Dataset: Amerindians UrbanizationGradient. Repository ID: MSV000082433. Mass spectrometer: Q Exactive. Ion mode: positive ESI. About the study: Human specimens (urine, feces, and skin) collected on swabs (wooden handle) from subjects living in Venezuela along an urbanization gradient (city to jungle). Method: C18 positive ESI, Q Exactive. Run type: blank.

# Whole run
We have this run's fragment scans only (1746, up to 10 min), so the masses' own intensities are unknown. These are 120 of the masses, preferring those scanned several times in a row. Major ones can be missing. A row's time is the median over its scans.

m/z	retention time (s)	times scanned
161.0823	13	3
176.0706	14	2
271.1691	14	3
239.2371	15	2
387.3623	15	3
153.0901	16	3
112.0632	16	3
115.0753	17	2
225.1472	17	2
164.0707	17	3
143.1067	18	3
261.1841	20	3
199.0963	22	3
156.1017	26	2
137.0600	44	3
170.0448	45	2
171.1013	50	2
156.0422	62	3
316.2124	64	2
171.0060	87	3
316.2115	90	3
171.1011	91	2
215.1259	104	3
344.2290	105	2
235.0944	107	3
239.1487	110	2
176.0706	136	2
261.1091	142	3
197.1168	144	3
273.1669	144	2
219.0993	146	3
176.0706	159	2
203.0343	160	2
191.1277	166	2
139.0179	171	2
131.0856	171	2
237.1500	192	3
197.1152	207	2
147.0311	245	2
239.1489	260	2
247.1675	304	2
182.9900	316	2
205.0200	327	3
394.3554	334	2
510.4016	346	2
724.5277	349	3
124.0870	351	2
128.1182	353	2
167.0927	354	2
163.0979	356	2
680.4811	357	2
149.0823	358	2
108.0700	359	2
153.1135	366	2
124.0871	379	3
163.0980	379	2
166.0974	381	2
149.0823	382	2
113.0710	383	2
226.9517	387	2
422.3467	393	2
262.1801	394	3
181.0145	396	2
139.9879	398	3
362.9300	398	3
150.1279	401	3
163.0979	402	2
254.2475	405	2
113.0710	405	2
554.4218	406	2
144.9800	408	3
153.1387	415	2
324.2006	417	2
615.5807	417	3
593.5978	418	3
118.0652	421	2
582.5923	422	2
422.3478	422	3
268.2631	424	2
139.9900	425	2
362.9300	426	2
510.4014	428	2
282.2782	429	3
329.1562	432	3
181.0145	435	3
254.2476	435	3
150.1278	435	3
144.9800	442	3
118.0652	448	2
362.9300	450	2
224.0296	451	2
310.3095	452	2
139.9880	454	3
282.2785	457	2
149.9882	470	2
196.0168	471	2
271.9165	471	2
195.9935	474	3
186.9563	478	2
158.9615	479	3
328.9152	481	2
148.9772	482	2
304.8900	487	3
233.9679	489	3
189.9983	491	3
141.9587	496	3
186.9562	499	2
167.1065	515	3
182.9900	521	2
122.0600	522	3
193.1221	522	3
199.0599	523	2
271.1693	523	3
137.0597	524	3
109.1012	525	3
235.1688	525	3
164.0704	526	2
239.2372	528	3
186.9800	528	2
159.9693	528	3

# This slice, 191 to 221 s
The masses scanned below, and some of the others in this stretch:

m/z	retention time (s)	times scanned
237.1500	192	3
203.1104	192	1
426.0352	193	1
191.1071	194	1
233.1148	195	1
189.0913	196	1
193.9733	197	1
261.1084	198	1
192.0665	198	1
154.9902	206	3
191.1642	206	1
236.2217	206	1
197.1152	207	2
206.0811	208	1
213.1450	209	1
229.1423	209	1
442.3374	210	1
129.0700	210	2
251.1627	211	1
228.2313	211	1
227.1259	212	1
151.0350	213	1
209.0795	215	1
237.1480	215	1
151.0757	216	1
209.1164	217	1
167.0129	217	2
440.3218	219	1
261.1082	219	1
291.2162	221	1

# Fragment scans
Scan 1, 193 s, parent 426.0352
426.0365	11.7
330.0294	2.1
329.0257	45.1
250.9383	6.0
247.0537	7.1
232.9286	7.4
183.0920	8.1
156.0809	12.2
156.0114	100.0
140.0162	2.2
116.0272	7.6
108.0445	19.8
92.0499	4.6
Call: Ion C15H16N5O4S3+, likely [M+H]+ of C15H15N5O4S3; structure open. Likely class: Benzene and substituted derivatives.
Peaks:
- 92.0499: C6H6N+
- 108.0445: C6H6NO+
- 116.0272: C3H6N3S+
- 156.0114: C6H6NO2S+
- 156.0809: C11H10N+
- 247.0537: C12H11N2O2S+
- 329.0257: C10H11N5O4S2+•
- 426.0365: C15H16N5O4S3+ (precursor)
Chance of each structure for C15H15N5O4S3 [M+H]+:
- Cc1nnc(NS(=O)(=O)c2ccc(NS(=O)(=O)c3ccc(N)cc3)cc2)s1 (in silico) 22%
- something else 78%

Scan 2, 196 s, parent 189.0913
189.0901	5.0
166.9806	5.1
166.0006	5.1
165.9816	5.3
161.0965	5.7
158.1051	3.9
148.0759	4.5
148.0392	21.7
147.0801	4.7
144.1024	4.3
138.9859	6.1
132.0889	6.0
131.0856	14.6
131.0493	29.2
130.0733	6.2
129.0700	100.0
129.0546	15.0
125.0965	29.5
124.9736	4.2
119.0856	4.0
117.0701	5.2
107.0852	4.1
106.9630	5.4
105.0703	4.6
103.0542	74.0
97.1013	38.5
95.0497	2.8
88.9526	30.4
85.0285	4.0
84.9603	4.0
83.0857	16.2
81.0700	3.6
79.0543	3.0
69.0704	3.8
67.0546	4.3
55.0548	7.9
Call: The ion is C12H13O2+.
Peaks:
- 55.0548: C4H7+
- 67.0546: C5H7+
- 85.0285: C4H5O2+
- 103.0542: C8H7+ (C4H6O2 lost)
- 105.0703: C8H9+ (C4H4O2 lost)
- 107.0852: C8H11+ (C4H2O2 lost)
- 117.0701: C9H9+ (C3H4O2 lost)
- 129.0700: C10H9+ (C2H4O2 lost)
- 131.0493: C9H7O+ (C3H6O lost)
- 131.0856: C10H11+ (C2H2O2 lost)
- 147.0801: C10H11O+ (C2H2O lost)
- 161.0965: C11H13O+ (CO lost)
- 189.0901: C12H13O2+ (precursor)

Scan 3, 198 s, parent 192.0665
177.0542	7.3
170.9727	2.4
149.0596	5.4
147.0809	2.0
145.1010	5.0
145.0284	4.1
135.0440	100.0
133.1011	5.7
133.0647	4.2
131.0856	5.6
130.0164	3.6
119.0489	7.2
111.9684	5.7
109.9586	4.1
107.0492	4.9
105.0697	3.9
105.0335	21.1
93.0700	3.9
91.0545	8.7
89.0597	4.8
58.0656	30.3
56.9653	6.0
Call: The ion is C10H10NO3+.
Peaks:
- 91.0545: C7H7+
- 105.0335: C7H5O+ (C3H5NO2 lost)
- 107.0492: C7H7O+ (C3H3NO2 lost)
- 119.0489: C8H7O+ (C2H3NO2 lost)
- 133.0647: C9H9O+ (CHNO2 lost)
- 135.0440: C8H7O2+ (C2H3NO lost)
- 145.0284: C9H5O2+ (CH5NO lost)
- 149.0596: C9H9O2+ (HNCO lost)

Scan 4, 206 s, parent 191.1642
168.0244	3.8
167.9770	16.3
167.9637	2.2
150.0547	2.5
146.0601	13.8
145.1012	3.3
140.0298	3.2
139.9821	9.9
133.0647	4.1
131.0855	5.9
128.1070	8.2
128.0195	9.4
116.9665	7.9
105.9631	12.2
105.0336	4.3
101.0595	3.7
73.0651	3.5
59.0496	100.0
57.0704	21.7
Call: Ion C10H23O3+, likely [M+H]+ of C10H22O3; structure open. Likely class: Organooxygen compounds.
Peaks:
- 57.0704: C4H9+
- 59.0496: C3H7O+
Chance of each structure for C10H22O3 [M+H]+:
- 1-(1-butoxypropan-2-yloxy)propan-2-ol, CCCCOCC(C)OCC(C)O 21%
- 3-(3-butoxypropoxy)propan-1-ol, CCCCOCCCOCCCO (in silico) 5%
- 2-(2-butoxypropoxy)propan-1-ol, CCCCOC(C)COC(C)CO 4%
- something else 70%

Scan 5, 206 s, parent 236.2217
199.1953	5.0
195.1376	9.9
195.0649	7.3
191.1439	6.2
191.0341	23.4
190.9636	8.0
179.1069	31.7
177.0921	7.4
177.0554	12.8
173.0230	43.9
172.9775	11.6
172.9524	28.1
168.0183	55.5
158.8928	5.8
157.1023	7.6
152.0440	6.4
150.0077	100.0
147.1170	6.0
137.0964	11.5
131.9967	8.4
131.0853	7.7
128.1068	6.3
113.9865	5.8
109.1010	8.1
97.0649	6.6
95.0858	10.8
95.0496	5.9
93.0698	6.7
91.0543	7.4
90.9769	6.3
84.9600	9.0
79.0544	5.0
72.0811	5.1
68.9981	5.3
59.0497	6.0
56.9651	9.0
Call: No annotation.

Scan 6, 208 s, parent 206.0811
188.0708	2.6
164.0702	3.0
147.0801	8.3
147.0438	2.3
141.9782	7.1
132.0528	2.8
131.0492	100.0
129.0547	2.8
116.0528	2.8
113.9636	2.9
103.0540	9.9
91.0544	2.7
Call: The ion is C11H12NO3+.
Peaks:
- 103.0540: C8H7+
- 131.0492: C9H7O+ (C2H5NO2 lost)
- 147.0801: C10H11O+ (CHNO2 lost)

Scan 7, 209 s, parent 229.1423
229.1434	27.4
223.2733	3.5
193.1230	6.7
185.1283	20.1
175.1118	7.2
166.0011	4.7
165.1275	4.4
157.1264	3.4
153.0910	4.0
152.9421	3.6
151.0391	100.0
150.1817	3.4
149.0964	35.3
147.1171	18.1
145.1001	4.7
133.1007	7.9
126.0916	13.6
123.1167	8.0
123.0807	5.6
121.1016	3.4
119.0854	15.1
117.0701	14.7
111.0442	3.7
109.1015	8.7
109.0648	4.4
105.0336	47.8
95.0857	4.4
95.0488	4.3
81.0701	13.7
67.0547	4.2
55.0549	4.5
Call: Ion C12H21O4+, likely [M+H]+ of C12H20O4; structure open. A better scan would help confirm this.
Peaks:
- 55.0549: C4H7+
- 67.0547: C5H7+
- 81.0701: C6H9+
- 95.0488: C6H7O+
- 95.0857: C7H11+
- 105.0336: C7H5O+
- 109.0648: C7H9O+
- 109.1015: C8H13+
- 117.0701: C9H9+
- 119.0854: C9H11+
- 123.0807: C8H11O+
- 123.1167: C9H15+
- 133.1007: C10H13+
- 147.1171: C11H15+
- 149.0964: C10H13O+
- 165.1275: C11H17O+ (CH2O2 + H2O lost)
- 175.1118: C12H15O+ (3 H2O lost)
- 193.1230: C12H17O2+ (2 H2O lost)
- 229.1434: C12H21O4+ (precursor)

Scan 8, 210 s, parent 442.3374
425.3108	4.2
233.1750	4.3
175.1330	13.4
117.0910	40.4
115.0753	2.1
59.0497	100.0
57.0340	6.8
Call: Likely PPG (7), CC(O)COC(C)COC(C)COC(C)COC(C)COC(C)COC(C)CO (C21H44O8, [M+NH4]+). Likely class: Organooxygen compounds.
Peaks:
- 57.0340: C3H5O+
- 59.0497: C3H7O+
- 117.0910: C6H13O2+
- 175.1330: C9H19O3+
- 233.1750: C12H25O4+
- 425.3108: C21H45O8+ (NH3 lost)
Chance of each structure for C21H44O8 [M+NH4]+:
- PPG (7), CC(O)COC(C)COC(C)COC(C)COC(C)COC(C)COC(C)CO 86%
- CC(O)COCC(C)OCC(C)OCC(C)OCC(C)OCC(C)OCC(C)O 3%
- something else 11%

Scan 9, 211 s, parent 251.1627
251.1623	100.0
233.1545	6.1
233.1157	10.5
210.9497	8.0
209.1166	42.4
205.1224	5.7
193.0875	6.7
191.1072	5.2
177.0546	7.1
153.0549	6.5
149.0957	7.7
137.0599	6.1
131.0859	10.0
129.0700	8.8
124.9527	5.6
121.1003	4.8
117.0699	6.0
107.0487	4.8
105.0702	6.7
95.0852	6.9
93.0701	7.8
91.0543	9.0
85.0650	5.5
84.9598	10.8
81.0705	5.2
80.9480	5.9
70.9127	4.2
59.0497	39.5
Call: Mass differences fit C3H6 to 209.1166. By mass alone: 153.0549 C8H9O3+, 131.0859 C10H11+, 117.0699 C9H9+, 105.0702 C8H9+, 95.0852 C7H11+, 93.0701 C7H9+, 91.0543 C7H7+, 85.0650 C5H9O+, 81.0705 C6H9+, 59.0497 C3H7O+. Often a marker: 91.0543 (benzyl or tropylium); isomers are possible.

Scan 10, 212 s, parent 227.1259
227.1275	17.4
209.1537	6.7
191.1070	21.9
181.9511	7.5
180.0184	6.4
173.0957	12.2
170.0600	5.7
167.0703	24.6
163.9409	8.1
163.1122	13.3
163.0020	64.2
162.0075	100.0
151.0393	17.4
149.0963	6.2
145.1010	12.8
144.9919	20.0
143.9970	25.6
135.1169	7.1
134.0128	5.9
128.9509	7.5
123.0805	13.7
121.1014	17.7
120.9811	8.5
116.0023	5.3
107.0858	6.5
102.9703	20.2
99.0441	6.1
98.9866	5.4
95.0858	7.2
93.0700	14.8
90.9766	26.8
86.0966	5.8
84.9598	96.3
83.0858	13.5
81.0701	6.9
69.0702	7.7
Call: Best ion formula, uncertain: C10H20NaO4+. The call may need more than this one scan. Much of the strong signal is not assigned to this ion.

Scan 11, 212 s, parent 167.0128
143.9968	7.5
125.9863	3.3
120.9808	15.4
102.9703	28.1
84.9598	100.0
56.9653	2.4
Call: Reads as inorganic or metal-containing ion.

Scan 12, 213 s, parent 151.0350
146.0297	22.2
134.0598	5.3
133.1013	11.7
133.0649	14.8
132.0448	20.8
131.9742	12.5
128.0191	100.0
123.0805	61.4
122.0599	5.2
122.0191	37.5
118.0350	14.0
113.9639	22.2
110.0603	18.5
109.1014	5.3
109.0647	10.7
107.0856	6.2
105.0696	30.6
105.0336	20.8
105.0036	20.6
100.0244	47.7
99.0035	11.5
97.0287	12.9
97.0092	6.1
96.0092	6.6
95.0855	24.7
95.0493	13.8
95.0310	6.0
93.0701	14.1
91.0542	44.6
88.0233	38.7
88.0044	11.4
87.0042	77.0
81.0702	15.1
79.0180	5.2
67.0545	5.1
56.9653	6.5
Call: By mass alone: 97.0287 C5H5O2+, 95.0493 C6H7O+, 67.0545 C5H7+.

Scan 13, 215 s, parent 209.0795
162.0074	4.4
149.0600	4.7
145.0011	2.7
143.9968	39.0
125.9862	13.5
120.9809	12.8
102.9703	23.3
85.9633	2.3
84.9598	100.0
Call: Best ion formula, uncertain: C9H14NaO4+. This ion alone may not settle the call. Much of the strong signal is not assigned to this ion.

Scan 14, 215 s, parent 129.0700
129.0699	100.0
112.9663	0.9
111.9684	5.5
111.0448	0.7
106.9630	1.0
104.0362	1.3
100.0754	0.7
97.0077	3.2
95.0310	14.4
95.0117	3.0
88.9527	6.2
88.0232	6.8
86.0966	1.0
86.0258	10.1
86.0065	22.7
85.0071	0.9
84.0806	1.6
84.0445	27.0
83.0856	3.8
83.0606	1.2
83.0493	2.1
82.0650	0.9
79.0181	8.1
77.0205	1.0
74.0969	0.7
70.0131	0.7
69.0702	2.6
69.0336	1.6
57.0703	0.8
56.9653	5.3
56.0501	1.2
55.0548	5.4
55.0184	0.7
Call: Best ion formula, uncertain: C10H9+.

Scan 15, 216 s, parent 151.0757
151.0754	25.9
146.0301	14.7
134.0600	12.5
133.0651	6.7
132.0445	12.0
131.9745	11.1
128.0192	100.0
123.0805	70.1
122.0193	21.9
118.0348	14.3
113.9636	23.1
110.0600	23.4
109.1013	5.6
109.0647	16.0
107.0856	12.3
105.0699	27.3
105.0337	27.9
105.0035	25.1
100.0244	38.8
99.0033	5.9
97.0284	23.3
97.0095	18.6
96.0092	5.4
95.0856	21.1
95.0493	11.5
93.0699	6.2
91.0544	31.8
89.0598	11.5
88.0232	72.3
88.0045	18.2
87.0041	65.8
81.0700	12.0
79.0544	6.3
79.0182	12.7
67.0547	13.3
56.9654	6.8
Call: The ion is C9H11O2+. Possibly formed in the source. Much of the strong signal is not assigned to this ion.

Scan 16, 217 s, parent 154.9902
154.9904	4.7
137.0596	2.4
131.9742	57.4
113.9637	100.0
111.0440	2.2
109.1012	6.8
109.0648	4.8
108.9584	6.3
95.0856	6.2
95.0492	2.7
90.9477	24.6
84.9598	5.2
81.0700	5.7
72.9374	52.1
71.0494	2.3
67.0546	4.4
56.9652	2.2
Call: Reads as inorganic or metal-containing ion.

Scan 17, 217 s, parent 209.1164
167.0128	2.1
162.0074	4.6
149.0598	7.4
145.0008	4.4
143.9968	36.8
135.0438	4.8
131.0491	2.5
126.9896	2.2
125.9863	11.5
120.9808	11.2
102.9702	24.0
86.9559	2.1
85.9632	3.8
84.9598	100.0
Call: Best ion formula, uncertain: C12H17O3+. A better scan would help confirm this. Much of the strong signal is not assigned to this ion.

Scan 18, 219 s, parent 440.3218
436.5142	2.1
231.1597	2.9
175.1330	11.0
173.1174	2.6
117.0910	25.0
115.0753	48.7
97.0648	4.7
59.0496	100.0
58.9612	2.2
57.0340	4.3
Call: Ion C21H46NO8+, likely [M+NH4]+ of C21H42O8; structure open. Likely class: Organooxygen compounds.
Peaks:
- 57.0340: C3H5O+
- 59.0496: C3H7O+
- 97.0648: C6H9O+
- 115.0753: C6H11O2+
- 117.0910: C6H13O2+
- 175.1330: C9H19O3+
Chance of each structure for C21H42O8 [M+NH4]+:
- CC(O)COC(C)COC(C)COC(C)COC(C)COC(C)COCC1CO1 (in silico) 10%
- CC(=O)COC(C)COC(C)COC(C)COC(C)COC(C)COC(C)CO (in silico) 3%
- something else 87%

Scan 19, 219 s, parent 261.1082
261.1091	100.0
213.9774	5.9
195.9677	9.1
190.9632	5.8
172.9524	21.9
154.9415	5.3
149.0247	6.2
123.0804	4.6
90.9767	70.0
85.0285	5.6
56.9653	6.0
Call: Reads as inorganic or metal-containing ion. A better scan would help confirm this.

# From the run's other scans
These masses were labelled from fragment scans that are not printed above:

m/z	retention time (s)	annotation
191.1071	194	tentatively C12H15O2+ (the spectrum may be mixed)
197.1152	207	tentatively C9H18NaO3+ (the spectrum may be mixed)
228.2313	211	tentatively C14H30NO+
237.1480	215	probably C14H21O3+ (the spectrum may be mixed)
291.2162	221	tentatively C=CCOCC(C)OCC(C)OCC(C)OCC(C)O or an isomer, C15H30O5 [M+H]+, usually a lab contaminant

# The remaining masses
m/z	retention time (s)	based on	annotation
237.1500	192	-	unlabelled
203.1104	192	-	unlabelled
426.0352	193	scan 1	probably C15H15N5O4S3 [M+H]+
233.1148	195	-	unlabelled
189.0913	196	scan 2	C12H13O2+
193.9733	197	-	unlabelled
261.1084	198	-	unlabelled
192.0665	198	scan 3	C10H10NO3+
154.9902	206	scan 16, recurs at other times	probably an inorganic or metal-containing ion (perhaps background, or a peak's tail)
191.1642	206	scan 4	probably C10H22O3 [M+H]+
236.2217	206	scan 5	unlabelled
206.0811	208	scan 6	C11H12NO3+
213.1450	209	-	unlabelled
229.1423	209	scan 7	probably C12H20O4 [M+H]+
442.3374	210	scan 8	likely PPG (7), C21H44O8 [M+NH4]+, usually a lab contaminant
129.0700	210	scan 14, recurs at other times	tentatively C10H9+ (perhaps background, or a peak's tail)
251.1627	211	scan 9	unlabelled
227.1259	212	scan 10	tentatively C10H20NaO4+ (the spectrum may be mixed)
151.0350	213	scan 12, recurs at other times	unlabelled (perhaps background, or a peak's tail)
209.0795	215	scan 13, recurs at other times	tentatively C9H14NaO4+ (the spectrum may be mixed) (perhaps background, or a peak's tail)
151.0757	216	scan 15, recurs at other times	probably C9H11O2+ (the spectrum may be mixed) (perhaps background, or a peak's tail)
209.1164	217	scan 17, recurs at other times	tentatively C12H17O3+ (the spectrum may be mixed) (perhaps background, or a peak's tail)
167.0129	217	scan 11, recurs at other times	probably an inorganic or metal-containing ion (perhaps background, or a peak's tail)
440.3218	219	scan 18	probably C21H42O8 [M+NH4]+
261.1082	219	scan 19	probably an inorganic or metal-containing ion